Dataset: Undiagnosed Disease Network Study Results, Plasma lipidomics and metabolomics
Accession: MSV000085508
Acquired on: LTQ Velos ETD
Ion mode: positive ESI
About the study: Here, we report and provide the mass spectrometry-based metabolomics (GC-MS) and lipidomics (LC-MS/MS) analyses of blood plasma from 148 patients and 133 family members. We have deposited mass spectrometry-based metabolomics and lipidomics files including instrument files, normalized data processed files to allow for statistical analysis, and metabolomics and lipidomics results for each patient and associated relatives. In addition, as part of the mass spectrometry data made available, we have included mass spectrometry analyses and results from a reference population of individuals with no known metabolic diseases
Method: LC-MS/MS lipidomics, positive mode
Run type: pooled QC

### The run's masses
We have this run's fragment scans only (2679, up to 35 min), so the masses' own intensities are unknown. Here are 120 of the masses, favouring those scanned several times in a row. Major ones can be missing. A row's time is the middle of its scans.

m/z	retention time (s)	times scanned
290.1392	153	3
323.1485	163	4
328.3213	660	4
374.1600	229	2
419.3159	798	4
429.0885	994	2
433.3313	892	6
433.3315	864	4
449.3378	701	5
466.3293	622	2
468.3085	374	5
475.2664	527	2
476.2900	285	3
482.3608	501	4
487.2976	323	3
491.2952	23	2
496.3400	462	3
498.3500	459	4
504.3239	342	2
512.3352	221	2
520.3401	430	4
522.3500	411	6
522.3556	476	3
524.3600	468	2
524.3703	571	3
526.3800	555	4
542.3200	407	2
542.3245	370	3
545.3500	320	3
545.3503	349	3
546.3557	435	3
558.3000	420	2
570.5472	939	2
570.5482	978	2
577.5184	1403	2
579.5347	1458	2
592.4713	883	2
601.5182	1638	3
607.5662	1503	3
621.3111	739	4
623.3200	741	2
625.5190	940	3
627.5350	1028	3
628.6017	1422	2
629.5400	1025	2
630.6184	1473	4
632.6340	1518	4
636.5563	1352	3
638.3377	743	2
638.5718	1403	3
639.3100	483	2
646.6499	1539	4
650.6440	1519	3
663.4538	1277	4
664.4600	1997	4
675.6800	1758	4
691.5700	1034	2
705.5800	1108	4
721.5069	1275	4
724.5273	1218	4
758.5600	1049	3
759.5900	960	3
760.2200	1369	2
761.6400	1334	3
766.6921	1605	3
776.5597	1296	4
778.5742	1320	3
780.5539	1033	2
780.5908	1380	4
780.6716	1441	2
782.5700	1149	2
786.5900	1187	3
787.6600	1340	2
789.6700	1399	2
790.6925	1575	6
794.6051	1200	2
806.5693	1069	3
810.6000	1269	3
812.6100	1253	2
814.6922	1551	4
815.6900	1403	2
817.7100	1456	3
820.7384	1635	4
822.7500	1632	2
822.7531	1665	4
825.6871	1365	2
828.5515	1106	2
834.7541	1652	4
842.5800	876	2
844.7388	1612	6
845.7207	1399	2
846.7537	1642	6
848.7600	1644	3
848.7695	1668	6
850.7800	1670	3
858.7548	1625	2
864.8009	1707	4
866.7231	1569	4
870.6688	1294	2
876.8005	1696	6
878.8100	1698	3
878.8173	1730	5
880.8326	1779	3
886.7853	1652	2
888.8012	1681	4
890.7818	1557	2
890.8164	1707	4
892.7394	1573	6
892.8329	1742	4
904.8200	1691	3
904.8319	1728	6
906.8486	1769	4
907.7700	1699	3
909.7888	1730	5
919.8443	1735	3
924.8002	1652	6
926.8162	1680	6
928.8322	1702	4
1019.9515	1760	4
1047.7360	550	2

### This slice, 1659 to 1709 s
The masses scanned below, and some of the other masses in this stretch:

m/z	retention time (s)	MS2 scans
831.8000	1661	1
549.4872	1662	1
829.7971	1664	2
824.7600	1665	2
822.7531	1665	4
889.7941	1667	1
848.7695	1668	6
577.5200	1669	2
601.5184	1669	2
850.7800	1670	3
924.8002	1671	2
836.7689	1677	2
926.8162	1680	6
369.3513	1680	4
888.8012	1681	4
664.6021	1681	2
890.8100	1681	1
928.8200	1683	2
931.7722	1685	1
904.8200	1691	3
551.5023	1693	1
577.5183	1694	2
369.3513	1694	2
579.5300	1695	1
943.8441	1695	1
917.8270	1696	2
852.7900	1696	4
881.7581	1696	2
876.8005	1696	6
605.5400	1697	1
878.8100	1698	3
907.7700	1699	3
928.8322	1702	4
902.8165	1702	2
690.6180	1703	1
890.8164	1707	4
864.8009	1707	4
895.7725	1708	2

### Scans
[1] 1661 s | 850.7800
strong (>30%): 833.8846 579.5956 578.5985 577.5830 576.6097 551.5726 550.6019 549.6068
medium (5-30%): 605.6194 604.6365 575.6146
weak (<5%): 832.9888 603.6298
Ion formula probably C53H102NO6+. What was isolated is the M+2 isotope of that ion.

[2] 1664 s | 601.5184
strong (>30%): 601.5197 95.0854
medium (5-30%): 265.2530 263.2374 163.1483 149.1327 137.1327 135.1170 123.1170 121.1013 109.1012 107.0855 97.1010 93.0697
Ion formula probably C39H69O4+.
Assigned peaks: 93.0697: C7H9+; 95.0854: C7H11+; 97.1010: C7H13+; 107.0855: C8H11+; 109.1012: C8H13+; 121.1013: C9H13+; 123.1170: C9H15+; 135.1170: C10H15+; 137.1327: C10H17+; 149.1327: C11H17+; 163.1483: C12H19+; 263.2374: C18H31O+; 265.2530: C18H33O+; 601.5197: C39H69O4+ precursor

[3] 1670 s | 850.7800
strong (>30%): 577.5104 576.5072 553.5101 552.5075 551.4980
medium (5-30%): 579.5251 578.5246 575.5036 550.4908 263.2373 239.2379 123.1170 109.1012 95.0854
Ion formula probably C53H102NO6+. What was isolated is the M+2 isotope of that ion.

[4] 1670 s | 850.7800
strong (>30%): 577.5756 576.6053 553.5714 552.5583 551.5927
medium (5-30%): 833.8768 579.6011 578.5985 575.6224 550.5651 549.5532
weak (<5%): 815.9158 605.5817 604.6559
Ion formula probably C53H102NO6+. What was isolated is the M+2 isotope of that ion.

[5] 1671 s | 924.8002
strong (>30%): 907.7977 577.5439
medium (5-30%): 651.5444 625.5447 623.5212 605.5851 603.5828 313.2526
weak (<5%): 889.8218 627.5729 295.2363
Ion formula probably C59H106NO6+. A better scan would help confirm this.
Assigned peaks: 313.2526: C22H33O+; 605.5851: C40H77O3+; 625.5447: C41H71NO3+•; 627.5729: C42H75O3+; 651.5444: C39H73NO6+•; 907.7977: C59H105NO5+•

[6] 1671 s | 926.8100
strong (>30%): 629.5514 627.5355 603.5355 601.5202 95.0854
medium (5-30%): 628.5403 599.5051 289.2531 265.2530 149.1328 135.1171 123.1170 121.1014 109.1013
Ion formula probably C59H106NO6+.

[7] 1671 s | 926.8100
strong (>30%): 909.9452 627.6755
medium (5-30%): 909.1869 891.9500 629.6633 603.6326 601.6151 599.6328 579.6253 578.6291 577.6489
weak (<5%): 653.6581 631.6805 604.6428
Ion formula probably C59H106NO6+. What was isolated is the M+2 isotope of that ion.

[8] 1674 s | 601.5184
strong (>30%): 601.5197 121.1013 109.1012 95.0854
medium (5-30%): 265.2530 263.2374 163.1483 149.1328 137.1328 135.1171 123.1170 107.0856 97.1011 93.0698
Ion formula probably C39H69O4+.
Assigned peaks: 93.0698: C7H9+; 95.0854: C7H11+; 97.1011: C7H13+; 107.0856: C8H11+; 109.1012: C8H13+; 121.1013: C9H13+; 123.1170: C9H15+; 135.1171: C10H15+; 137.1328: C10H17+; 149.1328: C11H17+; 163.1483: C12H19+; 263.2374: C18H31O+; 265.2530: C18H33O+; 601.5197: C39H69O4+ precursor

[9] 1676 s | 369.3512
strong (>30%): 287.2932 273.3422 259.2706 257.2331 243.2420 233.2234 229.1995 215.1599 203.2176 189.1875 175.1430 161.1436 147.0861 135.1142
Ion formula probably C27H45+. A better scan would help confirm this. Much of the strong signal is not assigned to this ion.

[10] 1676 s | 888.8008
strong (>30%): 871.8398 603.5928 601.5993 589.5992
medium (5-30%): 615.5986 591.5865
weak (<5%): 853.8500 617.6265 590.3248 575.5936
The ion is C56H106NO6+. A better scan would help confirm this.

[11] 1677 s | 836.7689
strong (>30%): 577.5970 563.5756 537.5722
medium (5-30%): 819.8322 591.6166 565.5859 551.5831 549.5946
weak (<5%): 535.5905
Ion formula probably C52H102NO6+. A better scan would help confirm this.

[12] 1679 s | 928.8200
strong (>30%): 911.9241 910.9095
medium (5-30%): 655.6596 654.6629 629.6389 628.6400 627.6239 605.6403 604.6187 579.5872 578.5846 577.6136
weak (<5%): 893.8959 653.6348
The ion is C59H108NO6+. What was isolated is the M+2 isotope of that ion.

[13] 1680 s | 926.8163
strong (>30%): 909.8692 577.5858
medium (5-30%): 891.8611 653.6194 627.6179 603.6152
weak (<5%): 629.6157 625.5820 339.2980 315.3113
The ion is C59H108NO6+. A better scan would help confirm this. Much of the strong signal is not assigned to this ion.

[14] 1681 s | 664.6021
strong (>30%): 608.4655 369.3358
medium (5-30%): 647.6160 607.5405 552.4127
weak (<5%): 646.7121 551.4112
The ion is C45H78NO2+. Another ion of the same compound would help confirm this.

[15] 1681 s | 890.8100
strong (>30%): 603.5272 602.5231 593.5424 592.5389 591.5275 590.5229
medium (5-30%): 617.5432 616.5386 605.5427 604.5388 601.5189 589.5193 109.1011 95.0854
The ion is C56H106NO6+. What was isolated is the M+2 isotope of that ion.

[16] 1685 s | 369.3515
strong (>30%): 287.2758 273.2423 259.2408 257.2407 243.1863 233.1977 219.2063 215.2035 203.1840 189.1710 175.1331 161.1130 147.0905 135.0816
Ion formula probably C27H45+. A better scan would help confirm this. Much of the strong signal is not assigned to this ion.

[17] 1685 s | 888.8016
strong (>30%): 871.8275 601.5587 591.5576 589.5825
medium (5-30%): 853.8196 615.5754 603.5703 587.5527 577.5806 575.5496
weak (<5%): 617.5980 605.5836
Ion formula probably C56H106NO6+.
Assigned peaks: 601.5587: C40H73O3+; 603.5703: C40H75O3+

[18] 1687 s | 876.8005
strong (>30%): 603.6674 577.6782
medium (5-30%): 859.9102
The ion is C55H106NO6+. A better scan would help confirm this.

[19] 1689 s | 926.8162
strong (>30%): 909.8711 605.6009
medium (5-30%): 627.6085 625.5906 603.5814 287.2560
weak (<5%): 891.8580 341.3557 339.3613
Ion C59H108NO6+, likely [M+NH4]+ of C59H104O6; structure open.
Assigned peaks: 605.6009: C44H77+; 625.5906: C43H77O2+; 627.6085: C43H79O2+

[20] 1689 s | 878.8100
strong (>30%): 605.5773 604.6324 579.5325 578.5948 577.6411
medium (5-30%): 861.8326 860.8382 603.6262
Ion formula probably C55H106NO6+. What was isolated is the M+2 isotope of that ion.

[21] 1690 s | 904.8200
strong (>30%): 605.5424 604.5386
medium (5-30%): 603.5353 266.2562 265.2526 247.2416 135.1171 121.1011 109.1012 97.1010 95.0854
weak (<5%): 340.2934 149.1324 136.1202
Ion formula probably C57H108NO6+. What was isolated is the M+2 isotope of that ion.

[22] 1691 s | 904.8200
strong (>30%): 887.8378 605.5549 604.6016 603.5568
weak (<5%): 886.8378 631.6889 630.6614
Ion formula probably C57H108NO6+. What was isolated is the M+2 isotope of that ion.

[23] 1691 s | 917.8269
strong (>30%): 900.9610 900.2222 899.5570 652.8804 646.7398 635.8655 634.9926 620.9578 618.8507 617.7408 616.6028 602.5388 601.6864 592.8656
Ion formula probably C57H109N2O6+. A better scan would help confirm this.

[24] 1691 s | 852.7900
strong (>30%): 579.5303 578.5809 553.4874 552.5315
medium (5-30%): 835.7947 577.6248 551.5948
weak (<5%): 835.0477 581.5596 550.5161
Ion formula probably C53H104NO6+. What was isolated is the M+2 isotope of that ion.

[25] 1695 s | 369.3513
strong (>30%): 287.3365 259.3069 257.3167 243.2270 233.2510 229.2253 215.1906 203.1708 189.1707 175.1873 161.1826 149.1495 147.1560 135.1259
The ion is C27H45+. A better scan would help confirm this. Much of the strong signal is not assigned to this ion.

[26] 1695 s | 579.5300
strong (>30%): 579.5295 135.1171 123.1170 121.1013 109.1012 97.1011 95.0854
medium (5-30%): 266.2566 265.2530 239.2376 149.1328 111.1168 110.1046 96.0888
Fragments with one fitting formula: 149.1328 C11H17+, 135.1171 C10H15+, 123.1170 C9H15+, 121.1013 C9H13+, 111.1168 C8H15+, 109.1012 C8H13+, 97.1011 C7H13+, 95.0854 C7H11+.

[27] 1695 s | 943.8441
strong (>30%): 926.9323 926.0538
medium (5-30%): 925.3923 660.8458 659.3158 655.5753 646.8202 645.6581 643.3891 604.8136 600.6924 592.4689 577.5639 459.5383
Ion formula probably C59H111N2O6+. Another ion of the same compound would help confirm this.

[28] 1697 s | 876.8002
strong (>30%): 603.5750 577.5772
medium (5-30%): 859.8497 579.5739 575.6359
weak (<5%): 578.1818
Ion formula probably C55H106NO6+.
Assigned peaks: 579.5739: C38H75O3+

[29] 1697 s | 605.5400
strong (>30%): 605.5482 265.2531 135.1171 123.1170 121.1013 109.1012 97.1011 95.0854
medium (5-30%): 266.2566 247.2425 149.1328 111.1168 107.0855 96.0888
Fragments with one fitting formula: 149.1328 C11H17+, 135.1171 C10H15+, 123.1170 C9H15+, 121.1013 C9H13+, 111.1168 C8H15+, 109.1012 C8H13+, 107.0855 C8H11+, 97.1011 C7H13+, 95.0854 C7H11+. Candidate ion formulas, none certain: C41H69N2O+ 0.32.

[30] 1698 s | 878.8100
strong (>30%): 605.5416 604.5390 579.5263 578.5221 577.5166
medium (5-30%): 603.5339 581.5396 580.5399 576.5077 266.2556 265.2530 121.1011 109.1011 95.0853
Ion formula probably C55H106NO6+. What was isolated is the M+2 isotope of that ion.

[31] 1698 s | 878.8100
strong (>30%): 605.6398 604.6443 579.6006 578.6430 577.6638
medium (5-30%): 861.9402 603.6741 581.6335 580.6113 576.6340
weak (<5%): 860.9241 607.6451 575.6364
Ion formula probably C55H106NO6+. What was isolated is the M+2 isotope of that ion.

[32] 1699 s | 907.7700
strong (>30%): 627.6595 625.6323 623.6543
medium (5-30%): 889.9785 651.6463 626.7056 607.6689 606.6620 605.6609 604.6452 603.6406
The ion is C57H104NaO6+. A better scan would help confirm this.

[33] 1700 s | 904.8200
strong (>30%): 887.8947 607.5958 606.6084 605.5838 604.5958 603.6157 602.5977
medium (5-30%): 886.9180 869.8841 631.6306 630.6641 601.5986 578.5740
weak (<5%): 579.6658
Ion formula probably C57H108NO6+. What was isolated is the M+2 isotope of that ion.

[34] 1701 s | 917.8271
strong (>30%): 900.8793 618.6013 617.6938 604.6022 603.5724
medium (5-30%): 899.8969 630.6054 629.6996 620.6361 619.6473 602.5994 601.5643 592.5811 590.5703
The ion is C57H109N2O6+. Another ion of the same compound would help confirm this.
Assigned peaks: 603.5724: C40H75O3+; 604.6022: C40H78NO2+; 617.6938: C44H89+; 620.6361: C41H82NO2+; 630.6054: C38H80NO5+

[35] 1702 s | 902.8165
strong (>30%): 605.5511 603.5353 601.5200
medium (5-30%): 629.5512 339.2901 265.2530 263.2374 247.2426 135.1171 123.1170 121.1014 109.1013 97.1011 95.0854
triacylglycerol; TG 54:3; C57H104O6; [M+NH4]+.
Assigned peaks: 95.0854: C7H11+; 97.1011: C7H13+; 109.1013: C8H13+; 121.1014: C9H13+; 123.1170: C9H15+; 135.1171: C10H15+; 247.2426: C18H31+; 263.2374: C18H31O+; 265.2530: C18H33O+; 339.2901: C21H39O3+; 601.5200: C39H69O4+; 603.5353: C39H71O4+; 605.5511: C39H73O4+; 629.5512: C41H73O4+

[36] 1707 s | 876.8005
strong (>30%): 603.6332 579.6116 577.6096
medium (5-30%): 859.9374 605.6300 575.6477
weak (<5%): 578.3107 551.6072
Ion formula probably C55H106NO6+.

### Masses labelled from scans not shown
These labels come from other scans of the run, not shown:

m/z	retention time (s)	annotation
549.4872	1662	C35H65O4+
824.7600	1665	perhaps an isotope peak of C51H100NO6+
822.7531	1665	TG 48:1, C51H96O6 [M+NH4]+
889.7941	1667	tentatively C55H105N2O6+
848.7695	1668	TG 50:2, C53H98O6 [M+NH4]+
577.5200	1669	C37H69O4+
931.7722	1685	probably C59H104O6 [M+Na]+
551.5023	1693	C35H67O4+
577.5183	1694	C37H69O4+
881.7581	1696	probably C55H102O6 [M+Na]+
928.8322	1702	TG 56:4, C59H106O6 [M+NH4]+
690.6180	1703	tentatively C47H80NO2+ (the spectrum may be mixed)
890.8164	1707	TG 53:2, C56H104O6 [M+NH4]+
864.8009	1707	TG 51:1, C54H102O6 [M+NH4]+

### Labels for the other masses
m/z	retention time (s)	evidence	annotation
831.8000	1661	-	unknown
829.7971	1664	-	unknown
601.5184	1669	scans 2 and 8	tentatively C39H69O4+
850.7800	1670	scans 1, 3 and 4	perhaps an isotope peak of C53H102NO6+
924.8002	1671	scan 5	tentatively C59H106NO6+
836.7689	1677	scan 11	tentatively C52H102NO6+
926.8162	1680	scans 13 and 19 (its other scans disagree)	probably C59H104O6 [M+NH4]+
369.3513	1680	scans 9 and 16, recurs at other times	tentatively C27H45+ (the spectrum may be mixed) (perhaps background, or a peak's tail)
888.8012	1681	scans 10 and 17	probably C56H106NO6+
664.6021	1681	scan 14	probably C45H78NO2+
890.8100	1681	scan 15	perhaps an isotope peak of C56H106NO6+
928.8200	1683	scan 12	perhaps an isotope peak of C59H108NO6+
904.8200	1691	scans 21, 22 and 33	perhaps an isotope peak of C57H108NO6+
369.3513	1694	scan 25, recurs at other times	probably C27H45+ (the spectrum may be mixed) (perhaps background, or a peak's tail)
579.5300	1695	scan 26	unknown
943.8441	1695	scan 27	tentatively C59H111N2O6+
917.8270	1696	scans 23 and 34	tentatively C57H109N2O6+
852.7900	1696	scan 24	perhaps an isotope peak of C53H104NO6+
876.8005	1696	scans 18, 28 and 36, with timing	probably [M+NH4]+ of the molecule that gives 881.7581 (C55H102O6)
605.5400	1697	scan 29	unknown
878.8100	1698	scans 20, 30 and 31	perhaps an isotope peak of C55H106NO6+
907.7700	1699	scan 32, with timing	probably [M+Na]+ of the molecule that gives 902.8165 (TG 54:3)
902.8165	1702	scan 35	TG 54:3, C57H104O6 [M+NH4]+
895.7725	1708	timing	probably [M+Na]+ of the molecule that gives 890.8164 (TG 53:2)

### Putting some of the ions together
- At 1696 s, 2 masses probably come from one molecule, C55H102O6: 881.7581 [M+Na]+ and 876.8005 [M+NH4]+.
- At 1702 s, 2 masses probably come from one molecule, TG 54:3 (C57H104O6): 902.8165 [M+NH4]+ and 907.7700 [M+Na]+.
- At 1707 s, 2 masses probably come from one molecule, TG 53:2 (C56H104O6): 890.8164 [M+NH4]+ and 895.7725 [M+Na]+.